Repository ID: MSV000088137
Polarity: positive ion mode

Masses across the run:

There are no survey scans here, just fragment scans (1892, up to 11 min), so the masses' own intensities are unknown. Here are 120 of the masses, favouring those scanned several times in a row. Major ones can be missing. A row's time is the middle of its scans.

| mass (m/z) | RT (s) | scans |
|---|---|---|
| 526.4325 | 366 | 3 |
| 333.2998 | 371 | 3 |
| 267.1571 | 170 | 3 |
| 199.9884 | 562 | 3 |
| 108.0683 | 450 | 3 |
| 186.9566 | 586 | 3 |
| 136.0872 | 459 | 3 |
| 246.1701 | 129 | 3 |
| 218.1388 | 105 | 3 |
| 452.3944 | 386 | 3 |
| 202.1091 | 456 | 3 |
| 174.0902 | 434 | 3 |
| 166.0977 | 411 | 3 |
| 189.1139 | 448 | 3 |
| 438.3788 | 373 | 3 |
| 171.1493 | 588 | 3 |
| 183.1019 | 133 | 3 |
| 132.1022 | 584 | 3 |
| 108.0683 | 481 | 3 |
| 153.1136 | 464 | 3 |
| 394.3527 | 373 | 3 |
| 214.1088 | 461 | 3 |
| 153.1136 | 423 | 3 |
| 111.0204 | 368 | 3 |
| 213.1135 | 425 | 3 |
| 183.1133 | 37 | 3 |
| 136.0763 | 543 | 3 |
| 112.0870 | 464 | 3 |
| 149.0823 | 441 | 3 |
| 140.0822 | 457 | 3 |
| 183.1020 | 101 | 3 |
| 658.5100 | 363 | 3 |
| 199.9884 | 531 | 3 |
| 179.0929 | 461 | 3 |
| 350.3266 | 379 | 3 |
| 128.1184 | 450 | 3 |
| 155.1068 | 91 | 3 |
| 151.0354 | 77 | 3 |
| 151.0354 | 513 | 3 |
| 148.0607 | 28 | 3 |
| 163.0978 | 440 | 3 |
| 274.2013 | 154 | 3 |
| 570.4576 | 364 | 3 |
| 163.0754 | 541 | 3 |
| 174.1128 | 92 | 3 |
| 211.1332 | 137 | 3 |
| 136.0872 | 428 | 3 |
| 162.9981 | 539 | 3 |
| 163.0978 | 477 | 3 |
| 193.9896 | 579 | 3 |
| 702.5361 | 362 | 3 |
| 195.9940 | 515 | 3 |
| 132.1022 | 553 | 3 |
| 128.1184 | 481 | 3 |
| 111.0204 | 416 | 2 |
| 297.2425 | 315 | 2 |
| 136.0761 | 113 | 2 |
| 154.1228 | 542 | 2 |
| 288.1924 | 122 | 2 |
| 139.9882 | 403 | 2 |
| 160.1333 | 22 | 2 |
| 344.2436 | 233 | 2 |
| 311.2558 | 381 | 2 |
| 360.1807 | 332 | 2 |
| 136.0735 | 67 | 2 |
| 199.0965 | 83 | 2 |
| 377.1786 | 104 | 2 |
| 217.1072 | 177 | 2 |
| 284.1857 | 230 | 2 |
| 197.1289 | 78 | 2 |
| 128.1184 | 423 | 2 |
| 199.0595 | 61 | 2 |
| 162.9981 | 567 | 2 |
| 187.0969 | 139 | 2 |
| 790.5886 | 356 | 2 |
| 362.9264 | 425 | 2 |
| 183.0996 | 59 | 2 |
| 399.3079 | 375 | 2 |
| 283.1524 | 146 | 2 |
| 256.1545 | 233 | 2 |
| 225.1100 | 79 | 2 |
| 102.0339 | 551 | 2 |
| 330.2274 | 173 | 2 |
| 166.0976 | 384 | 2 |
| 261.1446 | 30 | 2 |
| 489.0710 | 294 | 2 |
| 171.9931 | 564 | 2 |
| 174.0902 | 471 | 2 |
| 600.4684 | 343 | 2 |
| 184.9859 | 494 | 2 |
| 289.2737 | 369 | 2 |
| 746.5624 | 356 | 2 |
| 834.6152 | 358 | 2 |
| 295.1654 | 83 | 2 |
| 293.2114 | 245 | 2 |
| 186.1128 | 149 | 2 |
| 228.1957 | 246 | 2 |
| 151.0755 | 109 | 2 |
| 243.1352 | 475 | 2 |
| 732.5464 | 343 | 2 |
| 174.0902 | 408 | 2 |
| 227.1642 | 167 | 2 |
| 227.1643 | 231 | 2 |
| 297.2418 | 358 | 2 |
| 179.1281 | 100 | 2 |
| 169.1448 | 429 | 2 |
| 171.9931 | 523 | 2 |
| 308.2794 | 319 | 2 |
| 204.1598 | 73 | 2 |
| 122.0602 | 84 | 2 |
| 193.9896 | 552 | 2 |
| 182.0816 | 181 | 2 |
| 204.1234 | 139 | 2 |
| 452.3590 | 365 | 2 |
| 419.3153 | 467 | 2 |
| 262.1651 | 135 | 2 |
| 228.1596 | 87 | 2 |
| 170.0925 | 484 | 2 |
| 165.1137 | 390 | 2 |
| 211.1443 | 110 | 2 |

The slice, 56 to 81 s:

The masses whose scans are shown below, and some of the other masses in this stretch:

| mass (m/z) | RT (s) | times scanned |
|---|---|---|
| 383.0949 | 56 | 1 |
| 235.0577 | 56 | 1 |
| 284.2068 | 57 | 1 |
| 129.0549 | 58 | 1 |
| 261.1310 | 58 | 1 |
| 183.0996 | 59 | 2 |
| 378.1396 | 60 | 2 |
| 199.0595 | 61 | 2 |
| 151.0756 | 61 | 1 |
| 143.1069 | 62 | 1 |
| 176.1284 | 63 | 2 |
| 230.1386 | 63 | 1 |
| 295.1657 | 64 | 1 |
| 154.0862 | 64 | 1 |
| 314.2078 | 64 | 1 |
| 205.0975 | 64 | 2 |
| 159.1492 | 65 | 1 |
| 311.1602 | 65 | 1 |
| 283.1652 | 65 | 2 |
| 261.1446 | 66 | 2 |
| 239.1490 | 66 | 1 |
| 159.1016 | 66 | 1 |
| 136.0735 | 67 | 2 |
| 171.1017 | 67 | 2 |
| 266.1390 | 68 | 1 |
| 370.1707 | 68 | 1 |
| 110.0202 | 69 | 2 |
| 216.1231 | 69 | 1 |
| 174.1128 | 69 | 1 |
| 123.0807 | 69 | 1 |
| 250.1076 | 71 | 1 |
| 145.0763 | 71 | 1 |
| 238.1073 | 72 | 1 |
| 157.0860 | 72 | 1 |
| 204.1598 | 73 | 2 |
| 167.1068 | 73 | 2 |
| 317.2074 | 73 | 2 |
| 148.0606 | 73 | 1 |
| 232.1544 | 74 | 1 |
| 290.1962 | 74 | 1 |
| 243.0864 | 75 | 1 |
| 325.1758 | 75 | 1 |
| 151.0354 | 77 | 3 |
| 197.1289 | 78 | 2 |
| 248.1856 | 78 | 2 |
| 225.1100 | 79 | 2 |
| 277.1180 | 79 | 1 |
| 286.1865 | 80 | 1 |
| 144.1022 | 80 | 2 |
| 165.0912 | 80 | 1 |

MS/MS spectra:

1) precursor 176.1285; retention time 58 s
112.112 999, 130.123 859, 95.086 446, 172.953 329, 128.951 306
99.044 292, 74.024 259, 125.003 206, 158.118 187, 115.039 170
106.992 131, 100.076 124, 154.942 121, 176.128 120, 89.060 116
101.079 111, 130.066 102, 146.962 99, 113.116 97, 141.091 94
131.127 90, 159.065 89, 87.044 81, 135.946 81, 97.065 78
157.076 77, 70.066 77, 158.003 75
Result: Likely formula C8H17NO3 ([M+H]+, ion C8H18NO3+). Estimated probability 0.97. Class: Carboxylic acids and derivatives.
Assigned peaks:
- 176.128: precursor
- 158.118: C8H16NO2+ loss of H2O
- 141.091: C8H13O2+ loss of H2O + NH3
- 130.123: C7H16NO+ loss of CH2O2
- 112.112: C7H14N+ loss of CH2O2 + H2O
- 100.076: C5H10NO+ loss of C3H8O2
- 99.044: C5H7O2+
- 97.065: C6H9O+
- 95.086: C7H11+
- 89.060: C4H9O2+ loss of C4H9NO
- 87.044: C4H7O2+ loss of C4H11NO
- 74.024: C2H4NO2+
- 70.066: C4H8N+
Chance of each structure for C8H17NO3 [M+H]+:
- 0.26 2-amino-3-hydroxyoctanoic acid, CCCCCC(O)C(N)C(=O)O
- 0.74 other

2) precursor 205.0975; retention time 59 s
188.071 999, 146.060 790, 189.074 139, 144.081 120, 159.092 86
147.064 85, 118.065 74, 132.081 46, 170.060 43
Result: Tryptophan, C11H12N2O2, [M+H]+, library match (level 2). SMILES NC(Cc1c[nH]c2ccccc12)C(=O)O The spectrum does not separate it from O=C(O)CNCc1c[nH]c2ccccc12.
Assigned peaks:
- 188.071: C11H10NO2+ loss of NH3
- 170.060: C11H8NO+ loss of H2O + NH3
- 159.092: C10H11N2+ loss of CH2O2
- 146.060: C9H8NO+ loss of C2H5NO
- 144.081: C10H10N+ loss of CH3NO2
- 132.081: C9H10N+ loss of C2H3NO2
- 118.065: C8H8N+ loss of C3H5NO2

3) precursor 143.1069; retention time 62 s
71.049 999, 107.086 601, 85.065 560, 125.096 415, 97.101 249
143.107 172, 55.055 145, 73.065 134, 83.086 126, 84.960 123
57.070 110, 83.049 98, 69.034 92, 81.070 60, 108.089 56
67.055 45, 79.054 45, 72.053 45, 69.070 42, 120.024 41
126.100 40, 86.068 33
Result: Likely formula C8H14O2 ([M+H]+, ion C8H15O2+). Estimated probability 0.89.
Assigned peaks:
- 143.107: precursor
- 125.096: C8H13O+ loss of H2O
- 107.086: C8H11+ loss of 2 H2O
- 97.101: C7H13+ loss of CH2O2
- 85.065: C5H9O+ loss of C3H6O
- 83.086: C6H11+ loss of C2H4O2
- 83.049: C5H7O+ loss of C3H8O
- 81.070: C6H9+ loss of C2H6O2
- 79.054: C6H7+
- 73.065: C4H9O+ loss of C4H6O
- 71.049: C4H7O+ loss of C4H8O
- 69.070: C5H9+ loss of C3H6O2
- 69.034: C4H5O+ loss of C4H10O
- 67.055: C5H7+ loss of C3H8O2
- 57.070: C4H9+ loss of C4H6O2
- 55.055: C4H7+ loss of C4H8O2

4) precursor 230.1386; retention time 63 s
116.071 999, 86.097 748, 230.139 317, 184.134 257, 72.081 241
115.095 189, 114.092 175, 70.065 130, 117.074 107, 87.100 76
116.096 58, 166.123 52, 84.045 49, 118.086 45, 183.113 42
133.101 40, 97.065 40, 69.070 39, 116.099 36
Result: Likely formula C11H19NO4 ([M+H]+, ion C11H20NO4+). Estimated probability 0.95.
Assigned peaks:
- 230.139: precursor
- 184.134: C10H18NO2+ loss of CH2O2
- 166.123: C10H16NO+ loss of CH2O2 + H2O
- 133.101: C10H13+
- 118.086: C5H12NO2+
- 116.071: C5H10NO2+
- 114.092: C6H12NO+
- 86.097: C5H12N+
- 84.045: C4H6NO+
- 72.081: C4H10N+
- 70.065: C4H8N+

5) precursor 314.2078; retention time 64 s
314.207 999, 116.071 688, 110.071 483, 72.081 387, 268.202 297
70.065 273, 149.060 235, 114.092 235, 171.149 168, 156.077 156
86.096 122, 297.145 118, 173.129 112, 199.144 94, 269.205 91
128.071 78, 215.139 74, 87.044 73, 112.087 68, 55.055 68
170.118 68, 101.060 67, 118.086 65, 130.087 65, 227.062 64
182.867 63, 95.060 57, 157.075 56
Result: Likely formula C15H27N3O4 ([M+H]+, ion C15H28N3O4+). Estimated probability 0.96.
Assigned peaks:
- 314.207: precursor
- 268.202: C14H26N3O2+ loss of CH2O2
- 215.139: C10H19N2O3+ loss of C5H9NO
- 199.144: C10H19N2O2+
- 173.129: C8H17N2O2+
- 171.149: C9H19N2O+
- 170.118: C9H16NO2+
- 156.077: C6H10N3O2+
- 149.060: C9H9O2+
- 130.087: C6H12NO2+
- 128.071: C6H10NO2+
- 118.086: C5H12NO2+
- 116.071: C5H10NO2+
- 114.092: C6H12NO+
- 112.087: C5H10N3+
- 110.071: C5H8N3+
- 101.060: C5H9O2+
- 95.060: C5H7N2+
- 87.044: C4H7O2+
- 86.096: C5H12N+
- 72.081: C4H10N+
- 70.065: C4H8N+
- 55.055: C4H7+
Chance of each structure for C15H27N3O4 [M+H]+:
- 0.38 Val-Val-Pro, CC(C)C(N)C(=O)NC(C(=O)N1CCCC1C(=O)O)C(C)C
- 0.62 other

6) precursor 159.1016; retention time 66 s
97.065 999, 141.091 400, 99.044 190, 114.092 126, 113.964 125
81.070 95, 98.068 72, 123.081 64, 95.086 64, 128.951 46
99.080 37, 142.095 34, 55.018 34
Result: Likely formula C8H14O3 ([M+H]+, ion C8H15O3+). Estimated probability 0.91.
Assigned peaks:
- 141.091: C8H13O2+ loss of H2O
- 123.081: C8H11O+ loss of 2 H2O
- 99.044: C5H7O2+ loss of C3H8O
- 97.065: C6H9O+ loss of C2H6O2
- 95.086: C7H11+ loss of CH2O2 + H2O
- 81.070: C6H9+ loss of C2H6O3

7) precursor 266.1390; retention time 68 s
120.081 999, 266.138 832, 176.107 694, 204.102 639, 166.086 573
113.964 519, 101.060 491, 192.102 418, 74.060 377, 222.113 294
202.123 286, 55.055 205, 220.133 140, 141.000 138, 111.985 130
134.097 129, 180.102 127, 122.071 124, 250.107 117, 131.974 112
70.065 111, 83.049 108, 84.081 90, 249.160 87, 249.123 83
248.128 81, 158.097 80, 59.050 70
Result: The ion is C14H20NO4+. Estimated probability 0.99.
Assigned peaks:
- 266.138: precursor
- 250.107: C13H16NO4+ loss of CH4
- 248.128: C14H18NO3+ loss of H2O
- 222.113: C12H16NO3+ loss of C2H4O
- 220.133: C13H18NO2+ loss of CH2O2
- 204.102: C12H14NO2+ loss of C2H6O2
- 202.123: C13H16NO+ loss of CH2O2 + H2O
- 192.102: C11H14NO2+ loss of C3H6O2
- 180.102: C10H14NO2+ loss of C4H6O2
- 176.107: C11H14NO+ loss of C3H6O3
- 166.086: C9H12NO2+
- 158.097: C11H12N+
- 134.097: C9H12N+
- 120.081: C8H10N+
- 101.060: C5H9O2+
- 84.081: C5H10N+
- 83.049: C5H7O+
- 74.060: C3H8NO+
- 70.065: C4H8N+
- 59.050: C3H7O+
- 55.055: C4H7+

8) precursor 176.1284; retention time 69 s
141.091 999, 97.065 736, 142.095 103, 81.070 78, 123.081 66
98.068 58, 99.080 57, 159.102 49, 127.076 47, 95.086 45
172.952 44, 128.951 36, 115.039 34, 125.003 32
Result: Elutes with scan 6, and the two masses fit one molecule, C8H14O3, as [M+H]+ there and [M+NH4]+ here. So this ion is probably C8H18NO3+.
Assigned peaks:
- 159.102: C8H15O3+ loss of NH3
- 141.091: C8H13O2+ loss of H2O + NH3
- 127.076: C7H11O2+
- 123.081: C8H11O+ loss of 2 H2O + NH3
- 99.080: C6H11O+ loss of C2H7NO2
- 97.065: C6H9O+
- 95.086: C7H11+
- 81.070: C6H9+
Chance of each structure for C8H14O3 [M+NH4]+:
- 0.05 5-ethyl-5-[(1R)-1-hydroxyethyl]oxolan-2-one, CCC1(C(C)O)CCC(=O)O1
- 0.05 4-ethyl-5-oxohexanoic acid, CCC(CCC(=O)O)C(C)=O
- 0.04 6-(1-hydroxyethyl)-5-methyloxan-2-one, CC(O)C1OC(=O)CCC1C
- 0.86 other

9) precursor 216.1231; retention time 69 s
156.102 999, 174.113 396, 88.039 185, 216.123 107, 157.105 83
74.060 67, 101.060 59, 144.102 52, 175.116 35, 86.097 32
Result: The ion is C10H18NO4+. May be an in-source fragment. Estimated probability 1.00.
Assigned peaks:
- 216.123: precursor
- 174.113: C8H16NO3+ loss of C2H2O
- 156.102: C8H14NO2+ loss of C2H4O2
- 144.102: C7H14NO2+ loss of C3H4O2
- 101.060: C5H9O2+
- 88.039: C3H6NO2+
- 74.060: C3H8NO+

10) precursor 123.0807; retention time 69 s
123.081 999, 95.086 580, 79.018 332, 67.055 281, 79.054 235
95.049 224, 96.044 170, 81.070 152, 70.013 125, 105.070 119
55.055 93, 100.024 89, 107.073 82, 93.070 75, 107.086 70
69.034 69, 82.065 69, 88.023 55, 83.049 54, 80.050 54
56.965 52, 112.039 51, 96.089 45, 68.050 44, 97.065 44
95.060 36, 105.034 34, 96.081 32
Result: Likely formula C8H10O ([M+H]+, ion C8H11O+). Estimated probability 0.81.
Assigned peaks:
- 123.081: precursor
- 105.070: C8H9+ loss of H2O
- 97.065: C6H9O+ loss of C2H2
- 95.086: C7H11+ loss of CO
- 95.049: C6H7O+ loss of C2H4
- 93.070: C7H9+ loss of CH2O
- 83.049: C5H7O+ loss of C3H4
- 81.070: C6H9+ loss of C2H2O
- 79.054: C6H7+ loss of C2H4O
- 79.018: C5H3O+ loss of C3H8
- 69.034: C4H5O+ loss of C4H6
- 67.055: C5H7+ loss of C3H4O
- 55.055: C4H7+ loss of C4H4O
Chance of each structure for C8H10O [M+H]+:
- 0.12 1-Phenylethanol, CC(O)c1ccccc1
- 0.05 2-Phenylethanol, OCCc1ccccc1
- 0.05 2-Methylbenzyl alcohol, Cc1ccccc1CO
- 0.78 other

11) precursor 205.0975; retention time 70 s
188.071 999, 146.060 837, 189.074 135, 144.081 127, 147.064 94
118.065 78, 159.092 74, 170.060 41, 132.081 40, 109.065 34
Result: Putatively Tryptophan (C11H12N2O2, [M+H]+): NC(Cc1c[nH]c2ccccc12)C(=O)O Alternative with the same formula: O=C(O)CNCc1c[nH]c2ccccc12.
Assigned peaks:
- 188.071: C11H10NO2+ loss of NH3
- 170.060: C11H8NO+ loss of H2O + NH3
- 159.092: C10H11N2+ loss of CH2O2
- 146.060: C9H8NO+ loss of C2H5NO
- 144.081: C10H10N+ loss of CH3NO2
- 132.081: C9H10N+ loss of C2H3NO2
- 118.065: C8H8N+ loss of C3H5NO2

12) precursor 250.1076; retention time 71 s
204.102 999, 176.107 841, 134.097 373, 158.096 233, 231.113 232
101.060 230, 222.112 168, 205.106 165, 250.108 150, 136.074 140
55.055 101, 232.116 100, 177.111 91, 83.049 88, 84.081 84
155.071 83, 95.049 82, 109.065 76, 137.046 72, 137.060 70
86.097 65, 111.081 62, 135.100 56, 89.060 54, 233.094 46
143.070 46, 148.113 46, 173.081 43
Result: The ion is C13H16NO4+. Estimated probability 1.00.
Assigned peaks:
- 250.108: precursor
- 222.112: C12H16NO3+ loss of CO
- 204.102: C12H14NO2+ loss of CH2O2
- 176.107: C11H14NO+ loss of C2H2O3
- 173.081: C8H13O4+ loss of C5H3N
- 158.096: C11H12N+ loss of C2H4O4
- 155.071: C8H11O3+ loss of C5H5NO
- 148.113: C10H14N+
- 143.070: C7H11O3+
- 137.060: C8H9O2+
- 134.097: C9H12N+
- 111.081: C7H11O+
- 109.065: C7H9O+
- 101.060: C5H9O2+
- 95.049: C6H7O+
- 89.060: C4H9O2+
- 86.097: C5H12N+
- 84.081: C5H10N+
- 83.049: C5H7O+
- 55.055: C4H7+

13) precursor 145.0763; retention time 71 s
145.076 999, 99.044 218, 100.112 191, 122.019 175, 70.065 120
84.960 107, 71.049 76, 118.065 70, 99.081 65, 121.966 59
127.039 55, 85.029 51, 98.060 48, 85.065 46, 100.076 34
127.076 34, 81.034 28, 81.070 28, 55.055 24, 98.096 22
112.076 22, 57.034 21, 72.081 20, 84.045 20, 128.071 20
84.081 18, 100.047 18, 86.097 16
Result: Tentative composition C9H9N2+. May be an in-source fragment.

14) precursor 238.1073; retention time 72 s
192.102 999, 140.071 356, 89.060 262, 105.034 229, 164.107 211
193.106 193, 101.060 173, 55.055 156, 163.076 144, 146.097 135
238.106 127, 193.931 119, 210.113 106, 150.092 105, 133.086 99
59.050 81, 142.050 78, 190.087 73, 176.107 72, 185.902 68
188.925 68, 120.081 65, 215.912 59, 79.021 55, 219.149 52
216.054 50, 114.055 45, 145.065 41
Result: Likely formula C12H15NO4 ([M+H]+, ion C12H16NO4+). Estimated probability 0.91.
Assigned peaks:
- 238.106: precursor
- 210.113: C11H16NO3+ loss of CO
- 192.102: C11H14NO2+ loss of CH2O2
- 190.087: C11H12NO2+ loss of CH4O2
- 176.107: C11H14NO+ loss of CH2O3
- 164.107: C10H14NO+ loss of C2H2O3
- 163.076: C10H11O2+ loss of C2H5NO2
- 150.092: C9H12NO+ loss of C3H4O3
- 146.097: C10H12N+ loss of C2H4O4
- 145.065: C10H9O+ loss of C2H7NO3
- 142.050: C6H8NO3+ loss of C6H8O
- 140.071: C7H10NO2+ loss of C5H6O2
- 133.086: C6H13O3+
- 120.081: C8H10N+
- 114.055: C5H8NO2+
- 105.034: C7H5O+
- 101.060: C5H9O2+
- 89.060: C4H9O2+
- 59.050: C3H7O+
- 55.055: C4H7+

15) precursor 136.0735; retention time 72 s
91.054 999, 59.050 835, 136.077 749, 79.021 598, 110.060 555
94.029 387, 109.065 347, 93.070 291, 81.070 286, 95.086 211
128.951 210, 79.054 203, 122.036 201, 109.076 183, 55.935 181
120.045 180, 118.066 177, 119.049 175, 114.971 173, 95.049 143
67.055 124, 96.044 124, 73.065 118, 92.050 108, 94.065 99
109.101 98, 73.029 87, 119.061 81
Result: Tentative composition C8H10NO+. Estimated probability 0.85.
Assigned peaks:
- 136.077: precursor
- 120.045: C7H6NO+ loss of CH4
- 119.049: C8H7O+ loss of NH3
- 118.066: C8H8N+ loss of H2O
- 110.060: C6H8NO+ loss of C2H2
- 109.065: C7H9O+ loss of HCN
- 96.044: C5H6NO+ loss of C3H4
- 95.049: C6H7O+ loss of C2H3N
- 94.065: C6H8N+ loss of C2H2O
- 94.029: C5H4NO+ loss of C3H6
- 93.070: C7H9+ loss of HNCO
- 92.050: C6H6N+ loss of C2H4O
- 91.054: C7H7+ loss of CH3NO
- 81.070: C6H9+ loss of C2HNO
- 79.054: C6H7+ loss of C2H3NO
- 67.055: C5H7+ loss of C3H3NO
- 59.050: C3H7O+ loss of C5H3N

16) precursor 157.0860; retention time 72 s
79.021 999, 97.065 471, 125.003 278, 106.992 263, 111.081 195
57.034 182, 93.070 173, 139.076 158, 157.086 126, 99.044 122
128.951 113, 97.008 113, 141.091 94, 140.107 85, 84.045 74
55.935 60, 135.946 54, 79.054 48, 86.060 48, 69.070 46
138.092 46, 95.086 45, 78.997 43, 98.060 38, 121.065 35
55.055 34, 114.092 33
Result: Likely formula C8H12O3 ([M+H]+, ion C8H13O3+). Some main peaks are unassigned, so the spectrum may be mixed.

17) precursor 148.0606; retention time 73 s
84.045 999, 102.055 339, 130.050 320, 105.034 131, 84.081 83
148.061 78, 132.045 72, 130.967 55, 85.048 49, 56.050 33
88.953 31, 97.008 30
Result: C5H9NO4, seen as [M+H]+; assigned to glutamic acid, NC(CCC(=O)O)C(=O)O. Estimated probability 0.91.
Assigned peaks:
- 148.061: precursor
- 130.050: C5H8NO3+ loss of H2O
- 102.055: C4H8NO2+ loss of CH2O2
- 84.045: C4H6NO+ loss of CH2O2 + H2O
Chance of each structure for C5H9NO4 [M+H]+:
- 0.91 glutamic acid, NC(CCC(=O)O)C(=O)O
- 0.09 other

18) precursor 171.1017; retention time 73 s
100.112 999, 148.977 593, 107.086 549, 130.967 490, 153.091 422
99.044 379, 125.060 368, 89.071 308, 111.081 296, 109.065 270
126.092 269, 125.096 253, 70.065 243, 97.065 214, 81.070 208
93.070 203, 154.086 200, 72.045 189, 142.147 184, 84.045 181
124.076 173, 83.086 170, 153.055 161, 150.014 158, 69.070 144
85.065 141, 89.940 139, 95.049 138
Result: Mass differences fit H2O to 153.091, C2H6O to 125.060, C2H4O2 to 111.081, CH2O2 + H2O to 107.086. By mass alone: 126.092 C7H12NO+, 125.096 C8H13O+, 125.060 C7H9O2+, 124.076 C7H10NO+, 111.081 C7H11O+, 109.065 C7H9O+, 107.086 C8H11+, 99.044 C5H7O2+, 97.065 C6H9O+, 95.049 C6H7O+, 93.070 C7H9+, 85.065 C5H9O+, 83.086 C6H11+, 81.070 C6H9+, 69.070 C5H9+. No formula scored well. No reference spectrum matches.

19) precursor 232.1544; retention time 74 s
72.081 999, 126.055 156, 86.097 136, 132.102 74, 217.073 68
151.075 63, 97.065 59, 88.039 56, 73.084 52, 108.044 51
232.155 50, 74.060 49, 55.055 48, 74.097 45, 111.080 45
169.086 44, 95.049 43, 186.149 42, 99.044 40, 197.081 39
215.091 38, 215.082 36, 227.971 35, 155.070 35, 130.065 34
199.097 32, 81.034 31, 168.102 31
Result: The ion is C11H22NO4+. Estimated probability 1.00.
Assigned peaks:
- 232.155: precursor
- 186.149: C10H20NO2+ loss of CH2O2
- 169.086: C9H13O3+
- 151.075: C9H11O2+
- 132.102: C6H14NO2+
- 126.055: C6H8NO2+
- 111.080: C7H11O+
- 108.044: C6H6NO+
- 97.065: C6H9O+
- 95.049: C6H7O+
- 88.039: C3H6NO2+
- 86.097: C5H12N+
- 74.097: C4H12N+
- 74.060: C3H8NO+
- 72.081: C4H10N+
- 55.055: C4H7+

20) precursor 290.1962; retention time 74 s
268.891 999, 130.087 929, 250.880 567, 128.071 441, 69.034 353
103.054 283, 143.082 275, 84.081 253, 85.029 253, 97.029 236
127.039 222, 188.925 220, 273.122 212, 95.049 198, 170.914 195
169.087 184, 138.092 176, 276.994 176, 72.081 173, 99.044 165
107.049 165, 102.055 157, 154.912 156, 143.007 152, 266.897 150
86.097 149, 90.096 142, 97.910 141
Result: Tentative composition C14H28NO5+. A better scan would help confirm this. Estimated probability 0.80.
Assigned peaks:
- 138.092: C8H12NO+
- 130.087: C6H12NO2+
- 128.071: C6H10NO2+
- 127.039: C6H7O3+
- 107.049: C7H7O+
- 103.054: C8H7+
- 102.055: C4H8NO2+
- 99.044: C5H7O2+
- 97.029: C5H5O2+
- 95.049: C6H7O+
- 86.097: C5H12N+
- 85.029: C4H5O2+
- 84.081: C5H10N+
- 72.081: C4H10N+
- 69.034: C4H5O+

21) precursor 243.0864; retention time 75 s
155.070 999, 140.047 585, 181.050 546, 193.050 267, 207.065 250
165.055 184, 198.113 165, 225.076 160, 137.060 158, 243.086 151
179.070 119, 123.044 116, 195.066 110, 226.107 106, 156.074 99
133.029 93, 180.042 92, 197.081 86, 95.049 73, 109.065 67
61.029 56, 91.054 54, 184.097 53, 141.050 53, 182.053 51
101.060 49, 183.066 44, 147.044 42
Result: Likely formula C11H14O6 ([M+H]+, ion C11H15O6+). Estimated probability 0.97.
Assigned peaks:
- 243.086: precursor
- 225.076: C11H13O5+ loss of H2O
- 207.065: C11H11O4+ loss of 2 H2O
- 197.081: C10H13O4+ loss of CH2O2
- 195.066: C10H11O4+ loss of CH4O2
- 193.050: C10H9O4+
- 183.066: C9H11O4+ loss of C2H4O2
- 181.050: C9H9O4+ loss of C2H6O2
- 179.070: C10H11O3+ loss of CH2O2 + H2O
- 165.055: C9H9O3+ loss of C2H6O3
- 155.070: C8H11O3+ loss of C3H4O3
- 147.044: C9H7O2+
- 140.047: C7H8O3+•
- 137.060: C8H9O2+
- 133.029: C8H5O2+
- 123.044: C7H7O2+
- 109.065: C7H9O+
- 101.060: C5H9O2+
- 95.049: C6H7O+
- 91.054: C7H7+
- 61.029: C2H5O2+
Chance of each structure for C11H14O6 [M+H]+:
- 0.44 2,3-dihydroxy-1-(4-hydroxy-3,5-dimethoxyphenyl)propan-1-one, COc1cc(C(=O)C(O)CO)cc(OC)c1O
- 0.56 other

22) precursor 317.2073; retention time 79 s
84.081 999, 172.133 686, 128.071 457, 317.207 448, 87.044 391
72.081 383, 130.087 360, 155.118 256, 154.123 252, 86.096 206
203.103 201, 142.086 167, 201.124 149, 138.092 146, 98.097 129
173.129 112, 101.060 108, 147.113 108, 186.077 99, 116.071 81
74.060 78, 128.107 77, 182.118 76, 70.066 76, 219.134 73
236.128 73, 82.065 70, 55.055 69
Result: Likely formula C15H28N2O5 ([M+H]+, ion C15H29N2O5+). Estimated probability 0.94.
Assigned peaks:
- 317.207: precursor
- 236.128: C13H18NO3+
- 219.134: C9H19N2O4+ loss of C6H10O
- 203.103: C8H15N2O4+
- 201.124: C9H17N2O3+
- 186.077: C8H12NO4+
- 182.118: C10H16NO2+
- 173.129: C8H17N2O2+
- 172.133: C9H18NO2+
- 155.118: C8H15N2O+
- 154.123: C9H16NO+
- 147.113: C6H15N2O2+
- 142.086: C7H12NO2+
- 138.092: C8H12NO+
- 130.087: C6H12NO2+
- 128.107: C7H14NO+
- 128.071: C6H10NO2+
- 116.071: C5H10NO2+
- 101.060: C5H9O2+
- 98.097: C6H12N+
- 87.044: C4H7O2+
- 86.096: C5H12N+
- 84.081: C5H10N+
- 82.065: C5H8N+
- 74.060: C3H8NO+
- 72.081: C4H10N+
- 70.066: C4H8N+
- 55.055: C4H7+

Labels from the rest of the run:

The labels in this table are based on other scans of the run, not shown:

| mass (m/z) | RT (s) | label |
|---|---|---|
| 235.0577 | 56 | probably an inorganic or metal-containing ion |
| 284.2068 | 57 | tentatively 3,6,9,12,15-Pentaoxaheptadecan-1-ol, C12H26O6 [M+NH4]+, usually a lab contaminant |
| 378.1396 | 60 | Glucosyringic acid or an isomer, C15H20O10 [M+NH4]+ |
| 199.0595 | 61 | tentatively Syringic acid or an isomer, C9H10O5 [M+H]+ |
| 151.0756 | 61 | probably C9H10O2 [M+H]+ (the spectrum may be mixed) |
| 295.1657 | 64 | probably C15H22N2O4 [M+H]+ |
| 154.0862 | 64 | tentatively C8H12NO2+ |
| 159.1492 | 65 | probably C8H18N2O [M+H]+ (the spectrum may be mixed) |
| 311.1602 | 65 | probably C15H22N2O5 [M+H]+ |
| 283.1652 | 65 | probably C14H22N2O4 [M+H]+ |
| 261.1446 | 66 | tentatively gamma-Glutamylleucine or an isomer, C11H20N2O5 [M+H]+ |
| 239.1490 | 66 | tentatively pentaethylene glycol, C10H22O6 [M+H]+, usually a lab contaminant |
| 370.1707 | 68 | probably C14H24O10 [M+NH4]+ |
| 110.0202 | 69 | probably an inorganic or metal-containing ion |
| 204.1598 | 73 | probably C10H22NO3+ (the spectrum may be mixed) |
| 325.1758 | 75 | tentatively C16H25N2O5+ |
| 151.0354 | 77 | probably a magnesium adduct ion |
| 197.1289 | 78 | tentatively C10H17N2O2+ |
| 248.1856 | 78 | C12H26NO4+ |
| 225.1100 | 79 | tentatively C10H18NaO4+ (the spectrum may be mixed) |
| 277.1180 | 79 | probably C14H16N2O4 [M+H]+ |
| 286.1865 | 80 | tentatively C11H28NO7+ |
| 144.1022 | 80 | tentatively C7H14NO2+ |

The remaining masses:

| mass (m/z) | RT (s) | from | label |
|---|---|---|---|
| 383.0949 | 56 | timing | probably [M+Na]+ of the molecule that gives 378.1396 (Glucosyringic acid or an isomer) |
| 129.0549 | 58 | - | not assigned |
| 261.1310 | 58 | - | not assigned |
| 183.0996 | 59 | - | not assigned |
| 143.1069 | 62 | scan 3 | probably C8H14O2 [M+H]+ |
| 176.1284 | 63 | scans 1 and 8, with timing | probably [M+NH4]+ of the molecule that gives 159.1016 (C8H14O3) |
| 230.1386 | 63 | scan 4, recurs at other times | probably C11H19NO4 [M+H]+ (perhaps background, or a peak's tail) |
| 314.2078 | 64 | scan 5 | probably C15H27N3O4 [M+H]+ |
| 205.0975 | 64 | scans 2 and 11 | putatively Tryptophan or an isomer, C11H12N2O2 [M+H]+ |
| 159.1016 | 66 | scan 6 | probably C8H14O3 [M+H]+ |
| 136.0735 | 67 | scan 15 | tentatively C8H10NO+ |
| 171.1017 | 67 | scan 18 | not assigned |
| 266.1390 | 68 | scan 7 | C14H20NO4+ |
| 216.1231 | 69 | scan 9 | C10H18NO4+ |
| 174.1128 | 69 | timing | probably [M+NH4]+ of the molecule that gives 157.0860 (C8H12O3) |
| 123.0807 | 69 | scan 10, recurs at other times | probably C8H10O [M+H]+ (perhaps background, or a peak's tail) |
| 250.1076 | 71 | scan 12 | C13H16NO4+ |
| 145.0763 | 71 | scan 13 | tentatively C9H9N2+ |
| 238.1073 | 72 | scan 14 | probably C12H15NO4 [M+H]+ |
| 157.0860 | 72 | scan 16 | probably C8H12O3 [M+H]+ (the spectrum may be mixed) |
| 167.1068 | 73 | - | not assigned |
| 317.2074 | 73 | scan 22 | probably C15H28N2O5 [M+H]+ |
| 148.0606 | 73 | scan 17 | glutamic acid, C5H9NO4 [M+H]+ |
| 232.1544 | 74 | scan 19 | C11H22NO4+ |
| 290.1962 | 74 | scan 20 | tentatively C14H28NO5+ |
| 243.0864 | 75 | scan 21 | probably C11H14O6 [M+H]+ |
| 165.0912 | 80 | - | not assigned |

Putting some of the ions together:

- At 60 s, 2 masses probably come from one molecule, Glucosyringic acid or an isomer (C15H20O10): 378.1396 [M+NH4]+ and 383.0949 [M+Na]+.
- At 66 s, 2 masses probably come from one molecule, C8H14O3: 159.1016 [M+H]+ and 176.1284 [M+NH4]+.
- At 72 s, 2 masses probably come from one molecule, C8H12O3: 157.0860 [M+H]+ and 174.1128 [M+NH4]+.